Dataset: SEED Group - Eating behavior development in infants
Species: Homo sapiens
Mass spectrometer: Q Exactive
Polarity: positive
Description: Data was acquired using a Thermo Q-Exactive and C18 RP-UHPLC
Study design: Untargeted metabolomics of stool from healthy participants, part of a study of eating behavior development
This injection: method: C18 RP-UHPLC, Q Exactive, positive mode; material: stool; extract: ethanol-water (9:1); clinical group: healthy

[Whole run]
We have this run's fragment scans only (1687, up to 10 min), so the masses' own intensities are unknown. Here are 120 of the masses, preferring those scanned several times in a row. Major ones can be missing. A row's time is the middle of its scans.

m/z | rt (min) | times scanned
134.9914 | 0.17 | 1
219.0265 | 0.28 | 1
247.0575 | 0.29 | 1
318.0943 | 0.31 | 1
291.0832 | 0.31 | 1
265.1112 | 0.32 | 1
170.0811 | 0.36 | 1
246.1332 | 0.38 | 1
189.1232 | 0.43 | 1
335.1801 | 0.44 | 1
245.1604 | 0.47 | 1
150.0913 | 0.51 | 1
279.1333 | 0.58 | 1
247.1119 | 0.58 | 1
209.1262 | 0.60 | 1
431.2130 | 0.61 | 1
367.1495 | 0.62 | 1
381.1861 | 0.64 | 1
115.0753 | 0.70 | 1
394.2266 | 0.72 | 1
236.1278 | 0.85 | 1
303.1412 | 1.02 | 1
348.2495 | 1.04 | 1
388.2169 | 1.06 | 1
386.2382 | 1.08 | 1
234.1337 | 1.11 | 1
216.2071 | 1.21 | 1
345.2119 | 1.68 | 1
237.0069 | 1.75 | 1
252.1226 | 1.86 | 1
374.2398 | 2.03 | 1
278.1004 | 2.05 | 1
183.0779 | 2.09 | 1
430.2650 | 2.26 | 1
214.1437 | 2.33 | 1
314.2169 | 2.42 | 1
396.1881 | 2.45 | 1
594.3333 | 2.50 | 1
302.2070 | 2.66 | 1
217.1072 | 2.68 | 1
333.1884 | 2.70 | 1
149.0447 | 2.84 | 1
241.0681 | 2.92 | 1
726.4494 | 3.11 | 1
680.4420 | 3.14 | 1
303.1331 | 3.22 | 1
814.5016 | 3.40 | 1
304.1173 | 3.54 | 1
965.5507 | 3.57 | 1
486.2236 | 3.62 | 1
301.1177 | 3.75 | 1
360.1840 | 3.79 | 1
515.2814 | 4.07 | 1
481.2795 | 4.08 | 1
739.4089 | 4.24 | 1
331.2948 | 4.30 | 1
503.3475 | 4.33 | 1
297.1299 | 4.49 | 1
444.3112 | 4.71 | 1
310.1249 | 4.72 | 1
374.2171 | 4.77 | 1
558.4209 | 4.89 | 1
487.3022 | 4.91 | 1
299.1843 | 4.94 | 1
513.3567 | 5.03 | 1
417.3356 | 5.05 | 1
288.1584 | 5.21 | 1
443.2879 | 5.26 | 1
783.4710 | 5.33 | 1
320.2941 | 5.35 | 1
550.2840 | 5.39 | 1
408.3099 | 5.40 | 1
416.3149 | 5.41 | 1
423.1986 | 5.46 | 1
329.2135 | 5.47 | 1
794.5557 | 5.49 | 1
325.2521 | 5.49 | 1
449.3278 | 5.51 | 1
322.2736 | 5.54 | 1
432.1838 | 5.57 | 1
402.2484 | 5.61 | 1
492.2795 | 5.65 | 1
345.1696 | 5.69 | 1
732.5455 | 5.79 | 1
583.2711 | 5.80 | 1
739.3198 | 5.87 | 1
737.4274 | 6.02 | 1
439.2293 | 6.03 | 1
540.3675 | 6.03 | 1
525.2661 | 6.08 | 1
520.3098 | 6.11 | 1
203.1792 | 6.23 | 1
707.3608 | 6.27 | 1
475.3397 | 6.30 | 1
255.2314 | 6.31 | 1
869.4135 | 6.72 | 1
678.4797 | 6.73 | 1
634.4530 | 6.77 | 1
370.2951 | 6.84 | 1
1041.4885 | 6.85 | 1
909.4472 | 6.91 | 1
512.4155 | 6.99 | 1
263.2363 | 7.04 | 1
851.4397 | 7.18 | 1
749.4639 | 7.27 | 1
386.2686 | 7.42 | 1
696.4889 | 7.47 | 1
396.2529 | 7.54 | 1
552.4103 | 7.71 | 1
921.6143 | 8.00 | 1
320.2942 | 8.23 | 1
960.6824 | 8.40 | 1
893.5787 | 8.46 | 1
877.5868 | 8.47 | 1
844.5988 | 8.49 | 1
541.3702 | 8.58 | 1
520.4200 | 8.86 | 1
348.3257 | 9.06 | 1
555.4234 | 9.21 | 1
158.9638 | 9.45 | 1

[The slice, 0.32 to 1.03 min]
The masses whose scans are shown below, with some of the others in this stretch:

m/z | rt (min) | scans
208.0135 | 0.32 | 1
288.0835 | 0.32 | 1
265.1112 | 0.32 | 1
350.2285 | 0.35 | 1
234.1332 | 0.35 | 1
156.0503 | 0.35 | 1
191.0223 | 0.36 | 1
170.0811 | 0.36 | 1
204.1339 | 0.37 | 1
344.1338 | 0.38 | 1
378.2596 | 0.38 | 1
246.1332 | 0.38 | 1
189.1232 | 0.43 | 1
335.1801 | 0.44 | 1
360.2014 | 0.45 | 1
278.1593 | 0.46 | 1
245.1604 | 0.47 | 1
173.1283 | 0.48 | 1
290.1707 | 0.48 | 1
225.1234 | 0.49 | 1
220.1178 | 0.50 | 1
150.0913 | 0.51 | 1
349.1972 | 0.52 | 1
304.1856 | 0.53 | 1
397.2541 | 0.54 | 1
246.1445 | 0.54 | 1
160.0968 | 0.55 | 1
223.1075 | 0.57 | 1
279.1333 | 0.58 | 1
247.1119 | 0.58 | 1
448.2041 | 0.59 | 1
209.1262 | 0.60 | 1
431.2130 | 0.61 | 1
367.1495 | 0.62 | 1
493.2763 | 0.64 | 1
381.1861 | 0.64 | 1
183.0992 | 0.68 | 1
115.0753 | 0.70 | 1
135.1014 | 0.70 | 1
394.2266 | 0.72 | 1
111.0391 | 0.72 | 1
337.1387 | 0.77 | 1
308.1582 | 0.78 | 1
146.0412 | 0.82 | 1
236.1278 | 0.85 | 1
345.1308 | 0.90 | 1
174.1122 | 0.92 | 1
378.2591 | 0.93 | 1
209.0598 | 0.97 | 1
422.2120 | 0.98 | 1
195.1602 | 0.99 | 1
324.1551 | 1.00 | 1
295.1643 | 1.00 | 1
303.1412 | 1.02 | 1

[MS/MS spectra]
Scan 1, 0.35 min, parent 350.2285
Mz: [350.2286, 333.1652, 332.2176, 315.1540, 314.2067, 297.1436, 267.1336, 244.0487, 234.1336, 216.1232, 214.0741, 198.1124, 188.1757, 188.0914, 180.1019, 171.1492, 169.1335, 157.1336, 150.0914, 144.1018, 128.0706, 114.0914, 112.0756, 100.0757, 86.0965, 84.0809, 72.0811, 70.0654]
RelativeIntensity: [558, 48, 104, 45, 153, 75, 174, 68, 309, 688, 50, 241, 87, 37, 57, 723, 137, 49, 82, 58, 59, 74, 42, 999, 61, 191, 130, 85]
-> C15H32N3O6+; most likely C15H31N3O6 as [M+H]+. No structure assigned.
Assigned peaks:
  70.0654: C4H8N+
  72.0811: C4H10N+
  84.0809: C5H10N+
  86.0965: C5H12N+
  100.0757: C5H10NO+
  112.0756: C6H10NO+
  114.0914: C6H12NO+
  128.0706: C6H10NO2+
  144.1018: C7H14NO2+
  150.0914: C9H12NO+
  157.1336: C8H17N2O+
  169.1335: C9H17N2O+
  171.1492: C9H19N2O+
  180.1019: C10H14NO2+
  188.1757: C9H22N3O+
  216.1232: C10H18NO4+
  234.1336: C10H20NO5+
  314.2067: C15H28N3O4+ (2 H2O lost)
  332.2176: C15H30N3O5+ (H2O lost)
  350.2286: C15H32N3O6+ (precursor)

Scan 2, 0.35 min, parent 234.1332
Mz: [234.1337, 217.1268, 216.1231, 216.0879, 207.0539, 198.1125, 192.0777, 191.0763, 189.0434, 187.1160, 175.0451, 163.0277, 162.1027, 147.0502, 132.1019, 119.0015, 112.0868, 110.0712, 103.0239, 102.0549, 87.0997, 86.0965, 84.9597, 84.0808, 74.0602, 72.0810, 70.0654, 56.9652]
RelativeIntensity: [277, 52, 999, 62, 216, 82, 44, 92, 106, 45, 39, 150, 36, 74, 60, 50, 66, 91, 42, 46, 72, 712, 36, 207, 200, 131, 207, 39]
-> Tentative composition C10H20NO5+.
Assigned peaks:
  70.0654: C4H8N+
  72.0810: C4H10N+
  74.0602: C3H8NO+
  84.0808: C5H10N+
  86.0965: C5H12N+
  102.0549: C4H8NO2+
  132.1019: C6H14NO2+
  198.1125: C10H16NO3+ (2 H2O lost)
  216.1231: C10H18NO4+ (H2O lost)
  234.1337: C10H20NO5+ (precursor)

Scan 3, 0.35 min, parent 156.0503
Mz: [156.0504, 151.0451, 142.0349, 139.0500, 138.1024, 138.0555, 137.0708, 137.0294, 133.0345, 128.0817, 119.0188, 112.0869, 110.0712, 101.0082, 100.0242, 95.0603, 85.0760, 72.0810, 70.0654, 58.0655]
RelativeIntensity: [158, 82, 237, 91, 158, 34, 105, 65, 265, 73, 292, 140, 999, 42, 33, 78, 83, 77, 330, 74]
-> Probably not a sample metabolite as such: magnesium adduct ion, MgC5H10NO3+.

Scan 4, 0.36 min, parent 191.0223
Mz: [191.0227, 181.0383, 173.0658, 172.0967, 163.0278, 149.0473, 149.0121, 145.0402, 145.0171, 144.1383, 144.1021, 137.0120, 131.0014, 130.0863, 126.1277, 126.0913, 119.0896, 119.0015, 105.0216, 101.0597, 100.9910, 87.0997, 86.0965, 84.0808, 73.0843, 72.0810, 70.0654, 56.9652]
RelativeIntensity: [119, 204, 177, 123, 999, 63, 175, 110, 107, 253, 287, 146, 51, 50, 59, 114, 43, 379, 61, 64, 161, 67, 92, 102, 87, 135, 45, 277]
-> Probably not a sample metabolite as such: calcium adduct ion, CaC5H11O5+. A better scan would help confirm this.

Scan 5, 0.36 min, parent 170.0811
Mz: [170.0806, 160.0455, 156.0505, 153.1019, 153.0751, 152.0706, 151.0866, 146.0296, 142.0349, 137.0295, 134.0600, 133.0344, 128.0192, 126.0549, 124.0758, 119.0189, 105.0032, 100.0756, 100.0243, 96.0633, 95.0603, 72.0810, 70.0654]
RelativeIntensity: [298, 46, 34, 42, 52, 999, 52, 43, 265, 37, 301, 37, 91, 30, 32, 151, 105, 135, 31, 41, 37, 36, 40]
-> Ion formula C8H12NO3+; adduct and structure open. A better scan would help confirm this.
Chance of each structure for C8H11NO3 [M+H]+:
  pyridoxine, Cc1ncc(CO)c(CO)c1O 0.23
  Melanoxadin, CC(O)C(O)C=Cc1cocn1 0.04
  2,5-bis(hydroxymethyl)-4-methylpyridin-3-ol, Cc1c(CO)cnc(CO)c1O 0.03
  not listed 0.70
Assigned peaks:
  100.0756: C5H10NO+ (C3H2O2 lost)
  134.0600: C8H8NO+ (2 H2O lost)
  152.0706: C8H10NO2+ (H2O lost)
  170.0806: C8H12NO3+ (precursor)

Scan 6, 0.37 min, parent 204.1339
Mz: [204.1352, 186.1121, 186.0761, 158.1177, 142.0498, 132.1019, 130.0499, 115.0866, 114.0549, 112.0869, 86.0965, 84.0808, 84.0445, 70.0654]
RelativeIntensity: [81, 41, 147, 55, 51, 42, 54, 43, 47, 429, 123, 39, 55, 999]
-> C8H18N3O3+; most likely C8H17N3O3 as [M+H]+. No structure assigned. Class: Carboxylic acids and derivatives.
Assigned peaks:
  70.0654: C4H8N+
  84.0445: C4H6NO+
  86.0965: C5H12N+
  112.0869: C5H10N3+ (C3H8O3 lost)
  114.0549: C5H8NO2+ (C3H10N2O lost)
  115.0866: C5H11N2O+ (C3H7NO2 lost)
  130.0499: C5H8NO3+ (C3H10N2 lost)
  132.1019: C6H14NO2+ (C2H4N2O lost)
  204.1352: C8H18N3O3+ (precursor)

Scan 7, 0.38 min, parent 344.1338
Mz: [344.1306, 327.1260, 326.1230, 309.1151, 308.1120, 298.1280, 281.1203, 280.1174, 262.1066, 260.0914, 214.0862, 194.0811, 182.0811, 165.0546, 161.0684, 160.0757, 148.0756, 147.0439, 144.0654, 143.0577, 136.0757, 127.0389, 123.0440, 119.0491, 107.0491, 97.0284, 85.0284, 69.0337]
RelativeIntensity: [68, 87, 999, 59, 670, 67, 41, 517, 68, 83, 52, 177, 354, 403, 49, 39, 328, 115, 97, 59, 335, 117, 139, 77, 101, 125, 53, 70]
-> C15H22NO8+; most likely C15H21NO8 as [M+H]+. No structure assigned. Class: Carboxylic acids and derivatives.
Chance of each structure for C15H21NO8 [M+H]+:
  N-(1-deoxy-fructopyranos-1-yl)-tyrosine betaine, O=C(O)C(Cc1ccc(O)cc1)NCC1(O)OCC(O)C(O)C1O 0.18
  N-Fructosyl tyrosine, O=C(O)C(Cc1ccc(O)cc1)NCC1(O)OC(CO)C(O)C1O 0.17
  O=C(O)C(Cc1ccc(O)cc1)NCC(=O)C(O)C(O)C(O)CO 0.03
  not listed 0.62
Assigned peaks:
  69.0337: C4H5O+
  85.0284: C4H5O2+
  97.0284: C5H5O2+
  107.0491: C7H7O+
  119.0491: C8H7O+
  123.0440: C7H7O2+
  127.0389: C6H7O3+
  136.0757: C8H10NO+
  144.0654: C6H10NO3+
  147.0439: C9H7O2+
  148.0756: C9H10NO+
  165.0546: C9H9O3+
  182.0811: C9H12NO3+
  194.0811: C10H12NO3+
  214.0862: C13H12NO2+
  260.0914: C14H14NO4+
  262.1066: C14H16NO4+
  280.1174: C14H18NO5+ (CH2O2 + H2O lost)
  298.1280: C14H20NO6+ (CH2O2 lost)
  308.1120: C15H18NO6+ (2 H2O lost)
  326.1230: C15H20NO7+ (H2O lost)
  344.1306: C15H22NO8+ (precursor)

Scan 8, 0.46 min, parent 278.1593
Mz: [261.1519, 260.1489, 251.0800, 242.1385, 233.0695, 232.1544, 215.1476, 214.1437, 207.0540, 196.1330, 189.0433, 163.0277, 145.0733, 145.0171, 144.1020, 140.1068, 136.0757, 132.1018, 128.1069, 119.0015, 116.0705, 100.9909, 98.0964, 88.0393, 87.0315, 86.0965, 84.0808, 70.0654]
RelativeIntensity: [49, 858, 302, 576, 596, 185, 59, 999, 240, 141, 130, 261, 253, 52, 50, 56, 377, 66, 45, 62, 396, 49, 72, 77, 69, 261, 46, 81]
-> C12H24NO6+; most likely C12H23NO6 as [M+H]+. No structure assigned.
Assigned peaks:
  70.0654: C4H8N+
  84.0808: C5H10N+
  86.0965: C5H12N+
  88.0393: C3H6NO2+
  98.0964: C6H12N+
  116.0705: C5H10NO2+
  128.1069: C7H14NO+
  132.1018: C6H14NO2+
  136.0757: C8H10NO+
  140.1068: C8H14NO+
  144.1020: C7H14NO2+
  196.1330: C11H18NO2+
  214.1437: C11H20NO3+ (CH2O2 + H2O lost)
  232.1544: C11H22NO4+ (CH2O2 lost)
  242.1385: C12H20NO4+ (2 H2O lost)
  260.1489: C12H22NO5+ (H2O lost)

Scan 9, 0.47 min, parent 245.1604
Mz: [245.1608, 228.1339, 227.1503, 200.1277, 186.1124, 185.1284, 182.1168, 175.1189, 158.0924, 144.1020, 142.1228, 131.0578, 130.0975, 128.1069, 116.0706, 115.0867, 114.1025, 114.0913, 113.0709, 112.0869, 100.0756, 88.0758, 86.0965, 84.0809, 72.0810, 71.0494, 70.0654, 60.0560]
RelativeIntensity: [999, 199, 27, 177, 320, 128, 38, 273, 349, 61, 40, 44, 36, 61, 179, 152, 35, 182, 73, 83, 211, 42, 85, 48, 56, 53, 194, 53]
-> Tentative: C4:0 N-Acyl Arginine (C10H20N4O3, [M+H]+), CCCC(=O)NC(CCCN=C(N)N)C(=O)O, or a close isomer.
Assigned peaks:
  70.0654: C4H8N+
  71.0494: C4H7O+
  72.0810: C4H10N+
  88.0758: C4H10NO+
  100.0756: C5H10NO+
  112.0869: C5H10N3+
  113.0709: C5H9N2O+
  114.1025: C5H12N3+
  115.0867: C5H11N2O+
  116.0706: C5H10NO2+
  130.0975: C5H12N3O+
  142.1228: C8H16NO+
  144.1020: C7H14NO2+
  158.0924: C6H12N3O2+ (C4H9NO lost)
  175.1189: C6H15N4O2+ (C4H6O lost)
  185.1284: C9H17N2O2+ (CH4N2O lost)
  186.1124: C9H16NO3+ (CH5N3 lost)
  227.1503: C10H19N4O2+ (H2O lost)
  228.1339: C10H18N3O3+ (NH3 lost)
  245.1608: C10H21N4O3+ (precursor)

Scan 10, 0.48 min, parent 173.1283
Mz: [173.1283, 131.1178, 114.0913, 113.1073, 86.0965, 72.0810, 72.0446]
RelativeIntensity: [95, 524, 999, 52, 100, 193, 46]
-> N-(4-acetamidobutyl)acetamide, C8H16N2O2, [M+H]+, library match (level 2). SMILES CC(=O)NCCCCNC(C)=O No standard was run, so an isomer is possible.
Assigned peaks:
  72.0446: C3H6NO+
  72.0810: C4H10N+
  86.0965: C5H12N+ (C3H5NO2 lost)
  113.1073: C6H13N2+ (C2H4O2 lost)
  114.0913: C6H12NO+ from *CCCCNC(C)=O
  131.1178: C6H15N2O+ (C2H2O lost)
  173.1283: C8H17N2O2+ (precursor)

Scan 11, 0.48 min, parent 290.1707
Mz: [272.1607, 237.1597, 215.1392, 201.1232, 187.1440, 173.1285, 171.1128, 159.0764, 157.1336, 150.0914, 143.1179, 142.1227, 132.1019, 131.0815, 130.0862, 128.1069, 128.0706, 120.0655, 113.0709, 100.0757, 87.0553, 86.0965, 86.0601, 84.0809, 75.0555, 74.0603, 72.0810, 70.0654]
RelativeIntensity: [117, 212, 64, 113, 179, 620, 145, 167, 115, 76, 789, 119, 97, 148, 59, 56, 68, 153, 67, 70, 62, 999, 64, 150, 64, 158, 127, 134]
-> C12H24N3O5+; most likely C12H23N3O5 as [M+H]+. No structure assigned.
Assigned peaks:
  70.0654: C4H8N+
  72.0810: C4H10N+
  74.0603: C3H8NO+
  75.0555: C2H7N2O+
  84.0809: C5H10N+
  86.0601: C4H8NO+
  86.0965: C5H12N+
  87.0553: C3H7N2O+
  100.0757: C5H10NO+
  113.0709: C5H9N2O+
  120.0655: C4H10NO3+
  128.0706: C6H10NO2+
  128.1069: C7H14NO+
  130.0862: C6H12NO2+
  131.0815: C5H11N2O2+
  132.1019: C6H14NO2+
  142.1227: C8H16NO+
  143.1179: C7H15N2O+
  150.0914: C9H12NO+
  157.1336: C8H17N2O+
  159.0764: C6H11N2O3+
  171.1128: C8H15N2O2+
  173.1285: C8H17N2O2+
  187.1440: C9H19N2O2+
  201.1232: C9H17N2O3+ (C3H7NO2 lost)
  215.1392: C10H19N2O3+ (C2H5NO2 lost)
  272.1607: C12H22N3O4+ (H2O lost)

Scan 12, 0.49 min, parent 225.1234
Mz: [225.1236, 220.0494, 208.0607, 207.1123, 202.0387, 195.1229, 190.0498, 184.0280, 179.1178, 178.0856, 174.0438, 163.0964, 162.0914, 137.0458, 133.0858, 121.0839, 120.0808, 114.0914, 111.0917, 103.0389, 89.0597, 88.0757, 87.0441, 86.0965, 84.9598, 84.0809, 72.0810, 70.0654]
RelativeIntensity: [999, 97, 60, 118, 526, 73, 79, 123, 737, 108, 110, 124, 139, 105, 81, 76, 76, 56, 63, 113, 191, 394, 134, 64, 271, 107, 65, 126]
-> Ion formula C11H17N2O3+; adduct and structure open.
Assigned peaks:
  70.0654: C4H8N+
  72.0810: C4H10N+
  84.0809: C5H10N+
  86.0965: C5H12N+
  87.0441: C4H7O2+
  88.0757: C4H10NO+
  103.0389: C4H7O3+
  111.0917: C6H11N2+
  114.0914: C6H12NO+
  120.0808: C8H10N+
  162.0914: C10H12NO+ (CH5NO2 lost)
  178.0856: C10H12NO2+ (CH5NO lost)
  179.1178: C10H15N2O+ (CH2O2 lost)
  207.1123: C11H15N2O2+ (H2O lost)
  225.1236: C11H17N2O3+ (precursor)

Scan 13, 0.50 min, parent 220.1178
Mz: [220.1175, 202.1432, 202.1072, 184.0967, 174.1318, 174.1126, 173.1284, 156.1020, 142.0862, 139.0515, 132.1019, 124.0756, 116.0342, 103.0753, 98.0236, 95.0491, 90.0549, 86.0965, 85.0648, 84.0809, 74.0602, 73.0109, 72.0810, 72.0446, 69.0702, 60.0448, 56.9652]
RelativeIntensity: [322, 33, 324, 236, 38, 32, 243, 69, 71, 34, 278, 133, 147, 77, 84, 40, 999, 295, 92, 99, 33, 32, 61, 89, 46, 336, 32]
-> Level 3: C9H17NO5 | [M+H]+ | pantothenic acid or isomer | CC(C)(CO)C(O)C(=O)NCCC(=O)O.
Assigned peaks:
  69.0702: C5H9+
  72.0446: C3H6NO+
  85.0648: C5H9O+
  86.0965: C5H12N+
  90.0549: C3H8NO2+
  95.0491: C6H7O+
  98.0236: C4H4NO2+
  103.0753: C5H11O2+
  116.0342: C4H6NO3+
  124.0756: C7H10NO+
  142.0862: C7H12NO2+ (C2H6O3 lost)
  156.1020: C8H14NO2+ (CH2O2 + H2O lost)
  174.1126: C8H16NO3+ (CH2O2 lost)
  184.0967: C9H14NO3+ (2 H2O lost)
  202.1072: C9H16NO4+ (H2O lost)
  220.1175: C9H18NO5+ (precursor)

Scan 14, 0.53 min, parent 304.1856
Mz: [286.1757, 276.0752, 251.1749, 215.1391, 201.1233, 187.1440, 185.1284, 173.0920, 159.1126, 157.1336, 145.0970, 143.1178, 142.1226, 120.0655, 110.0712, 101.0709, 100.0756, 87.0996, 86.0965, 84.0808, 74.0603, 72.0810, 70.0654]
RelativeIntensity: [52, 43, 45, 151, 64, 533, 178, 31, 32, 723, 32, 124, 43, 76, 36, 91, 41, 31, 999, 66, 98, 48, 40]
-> C13H26N3O5+; most likely C13H25N3O5 as [M+H]+. No structure assigned. Class: Polypeptides.
Chance of each structure for C13H25N3O5 [M+H]+:
  Leu-Ala-Thr, CC(C)CC(N)C(=O)NC(C)C(=O)NC(C(=O)O)C(C)O 0.11
  not listed 0.89
Assigned peaks:
  70.0654: C4H8N+
  72.0810: C4H10N+
  74.0603: C3H8NO+
  84.0808: C5H10N+
  86.0965: C5H12N+
  100.0756: C5H10NO+
  101.0709: C4H9N2O+
  120.0655: C4H10NO3+
  142.1226: C8H16NO+
  143.1178: C7H15N2O+
  157.1336: C8H17N2O+
  185.1284: C9H17N2O2+
  187.1440: C9H19N2O2+
  201.1233: C9H17N2O3+
  215.1391: C10H19N2O3+ (C3H7NO2 lost)
  286.1757: C13H24N3O4+ (H2O lost)

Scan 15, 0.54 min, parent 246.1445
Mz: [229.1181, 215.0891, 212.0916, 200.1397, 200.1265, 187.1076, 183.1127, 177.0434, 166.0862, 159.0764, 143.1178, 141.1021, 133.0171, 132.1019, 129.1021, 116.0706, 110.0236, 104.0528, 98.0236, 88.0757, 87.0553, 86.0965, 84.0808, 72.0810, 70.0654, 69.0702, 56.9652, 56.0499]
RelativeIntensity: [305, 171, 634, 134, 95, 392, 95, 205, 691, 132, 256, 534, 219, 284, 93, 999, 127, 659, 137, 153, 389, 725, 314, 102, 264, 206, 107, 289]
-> C10H20N3O4+; most likely C10H19N3O4 as [M+H]+. No structure assigned. Class: Carboxylic acids and derivatives.
Chance of each structure for C10H19N3O4 [M+H]+:
  Asparaginyl-Isoleucine, CCC(C)C(NC(=O)C(N)CC(N)=O)C(=O)O 0.07
  Asn-Leu, CC(C)CC(NC(=O)C(N)CC(N)=O)C(=O)O 0.05
  not listed 0.88
Assigned peaks:
  56.0499: C3H6N+
  69.0702: C5H9+
  70.0654: C4H8N+
  72.0810: C4H10N+
  84.0808: C5H10N+
  86.0965: C5H12N+
  87.0553: C3H7N2O+
  88.0757: C4H10NO+
  98.0236: C4H4NO2+
  110.0236: C5H4NO2+
  116.0706: C5H10NO2+
  129.1021: C6H13N2O+
  132.1019: C6H14NO2+
  141.1021: C7H13N2O+
  143.1178: C7H15N2O+
  159.0764: C6H11N2O3+ (C4H9NO lost)
  166.0862: C9H12NO2+
  183.1127: C9H15N2O2+ (CH5NO2 lost)
  187.1076: C8H15N2O3+ (C2H5NO lost)
  200.1397: C9H18N3O2+ (CH2O2 lost)
  229.1181: C10H17N2O4+ (NH3 lost)

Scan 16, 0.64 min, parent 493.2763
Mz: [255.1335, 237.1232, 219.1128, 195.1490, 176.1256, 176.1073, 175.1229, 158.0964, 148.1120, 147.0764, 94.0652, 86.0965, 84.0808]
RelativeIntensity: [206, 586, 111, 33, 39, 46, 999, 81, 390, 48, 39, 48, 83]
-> Ranked ion formulas (unconfirmed): C22H41N2O10+, score 0.14. Small ions: 158.0964 C11H12N+, 148.1120 C10H14N+, 84.0808 C5H10N+.

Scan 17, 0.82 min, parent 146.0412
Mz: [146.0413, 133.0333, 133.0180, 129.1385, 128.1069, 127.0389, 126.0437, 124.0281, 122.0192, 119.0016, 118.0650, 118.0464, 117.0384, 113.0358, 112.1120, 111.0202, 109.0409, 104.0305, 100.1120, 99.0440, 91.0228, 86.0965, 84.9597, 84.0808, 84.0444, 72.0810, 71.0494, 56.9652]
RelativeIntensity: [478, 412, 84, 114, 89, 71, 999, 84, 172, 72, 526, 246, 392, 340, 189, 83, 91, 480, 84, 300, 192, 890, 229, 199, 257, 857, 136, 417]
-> Losses from the precursor: CO to 118.0464, C2H2O to 104.0305. Small ions: 71.0494 C4H7O+.

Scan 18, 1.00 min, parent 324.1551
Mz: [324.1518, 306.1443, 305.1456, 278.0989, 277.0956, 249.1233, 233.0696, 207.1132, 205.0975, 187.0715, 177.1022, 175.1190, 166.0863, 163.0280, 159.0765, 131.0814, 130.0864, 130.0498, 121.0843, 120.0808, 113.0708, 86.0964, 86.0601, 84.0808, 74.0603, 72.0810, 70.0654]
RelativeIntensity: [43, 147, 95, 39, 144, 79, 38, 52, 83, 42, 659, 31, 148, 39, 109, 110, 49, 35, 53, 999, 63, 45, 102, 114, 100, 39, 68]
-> C15H22N3O5+; most likely C15H21N3O5 as [M+H]+. No structure assigned.
Chance of each structure for C15H21N3O5 [M+H]+:
  Gly-Phe-Thr, CC(O)C(NC(=O)C(Cc1ccccc1)NC(=O)CN)C(=O)O 0.30
  not listed 0.70
Assigned peaks:
  70.0654: C4H8N+
  74.0603: C3H8NO+
  84.0808: C5H10N+
  86.0601: C4H8NO+
  86.0964: C5H12N+
  113.0708: C5H9N2O+
  120.0808: C8H10N+
  130.0864: C6H12NO2+
  131.0814: C5H11N2O2+
  159.0765: C6H11N2O3+
  166.0863: C9H12NO2+
  177.1022: C10H13N2O+
  187.0715: C7H11N2O4+
  205.0975: C11H13N2O2+
  207.1132: C11H15N2O2+
  249.1233: C13H17N2O3+ (C2H5NO2 lost)
  277.0956: C14H15NO5+•
  306.1443: C15H20N3O4+ (H2O lost)
  324.1518: C15H22N3O5+ (precursor)

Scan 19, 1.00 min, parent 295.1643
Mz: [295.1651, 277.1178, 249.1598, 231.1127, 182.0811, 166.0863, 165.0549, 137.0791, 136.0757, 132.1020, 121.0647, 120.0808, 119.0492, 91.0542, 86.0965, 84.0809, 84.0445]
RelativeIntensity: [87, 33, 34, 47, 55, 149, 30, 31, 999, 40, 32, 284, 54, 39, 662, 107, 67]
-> Formula C15H22N2O4, ion [M+H]+. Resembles H-Tyr-Leu-OH (CC(C)CC(NC(=O)C(N)Cc1ccc(O)cc1)C(=O)O) but not peak for peak; possibly an isomer.
Assigned peaks:
  84.0445: C4H6NO+
  84.0809: C5H10N+
  86.0965: C5H12N+
  91.0542: C7H7+
  119.0492: C8H7O+
  120.0808: C8H10N+
  121.0647: C8H9O+
  132.1020: C6H14NO2+
  136.0757: C8H10NO+
  166.0863: C9H12NO2+
  249.1598: C14H21N2O2+ (CH2O2 lost)
  295.1651: C15H23N2O4+ (precursor)

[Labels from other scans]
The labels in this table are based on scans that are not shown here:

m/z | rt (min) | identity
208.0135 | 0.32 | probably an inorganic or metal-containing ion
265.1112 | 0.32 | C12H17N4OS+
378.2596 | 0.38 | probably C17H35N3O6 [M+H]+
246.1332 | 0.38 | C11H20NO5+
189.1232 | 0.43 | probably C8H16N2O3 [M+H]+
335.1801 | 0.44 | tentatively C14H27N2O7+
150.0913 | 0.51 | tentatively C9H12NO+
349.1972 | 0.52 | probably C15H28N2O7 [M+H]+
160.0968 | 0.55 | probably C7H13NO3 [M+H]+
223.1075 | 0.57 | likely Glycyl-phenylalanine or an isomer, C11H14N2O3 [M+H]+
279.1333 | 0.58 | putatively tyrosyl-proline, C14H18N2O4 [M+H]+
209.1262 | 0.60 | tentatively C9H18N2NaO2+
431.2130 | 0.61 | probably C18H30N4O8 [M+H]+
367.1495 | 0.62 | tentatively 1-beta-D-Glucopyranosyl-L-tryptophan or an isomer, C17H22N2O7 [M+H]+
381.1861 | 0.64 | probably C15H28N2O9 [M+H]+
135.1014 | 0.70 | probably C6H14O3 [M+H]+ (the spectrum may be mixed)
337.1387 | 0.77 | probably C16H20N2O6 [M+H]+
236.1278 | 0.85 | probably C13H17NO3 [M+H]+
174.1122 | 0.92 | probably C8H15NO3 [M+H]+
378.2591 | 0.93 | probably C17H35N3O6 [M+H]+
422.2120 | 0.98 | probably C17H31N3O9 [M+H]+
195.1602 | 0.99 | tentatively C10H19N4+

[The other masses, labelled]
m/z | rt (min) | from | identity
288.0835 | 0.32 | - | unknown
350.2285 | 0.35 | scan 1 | probably C15H31N3O6 [M+H]+
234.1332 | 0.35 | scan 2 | tentatively C10H20NO5+
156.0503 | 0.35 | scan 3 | probably a magnesium adduct ion
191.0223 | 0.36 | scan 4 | probably a calcium adduct ion
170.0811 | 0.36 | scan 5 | probably C8H12NO3+
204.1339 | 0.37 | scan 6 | probably C8H17N3O3 [M+H]+
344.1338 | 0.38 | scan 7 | probably C15H21NO8 [M+H]+
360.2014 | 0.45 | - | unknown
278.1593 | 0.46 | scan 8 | probably C12H23NO6 [M+H]+
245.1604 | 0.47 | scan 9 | tentatively C4:0 N-Acyl Arginine or an isomer, C10H20N4O3 [M+H]+
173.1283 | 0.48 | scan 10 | putatively N-(4-acetamidobutyl)acetamide, C8H16N2O2 [M+H]+
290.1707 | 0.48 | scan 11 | probably C12H23N3O5 [M+H]+
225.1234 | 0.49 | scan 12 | C11H17N2O3+
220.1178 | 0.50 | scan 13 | tentatively pantothenic acid or an isomer, C9H17NO5 [M+H]+
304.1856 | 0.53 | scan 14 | probably C13H25N3O5 [M+H]+
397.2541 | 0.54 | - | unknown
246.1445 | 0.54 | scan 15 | probably C10H19N3O4 [M+H]+
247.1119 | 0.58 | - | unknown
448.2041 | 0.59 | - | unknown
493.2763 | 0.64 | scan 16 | unknown
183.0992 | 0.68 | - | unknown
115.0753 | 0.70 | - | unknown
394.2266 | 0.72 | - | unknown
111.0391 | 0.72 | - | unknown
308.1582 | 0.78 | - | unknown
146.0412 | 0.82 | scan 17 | unknown
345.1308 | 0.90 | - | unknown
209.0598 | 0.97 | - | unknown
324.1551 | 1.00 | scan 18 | probably C15H21N3O5 [M+H]+
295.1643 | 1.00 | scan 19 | tentatively H-Tyr-Leu-OH or an isomer, C15H22N2O4 [M+H]+
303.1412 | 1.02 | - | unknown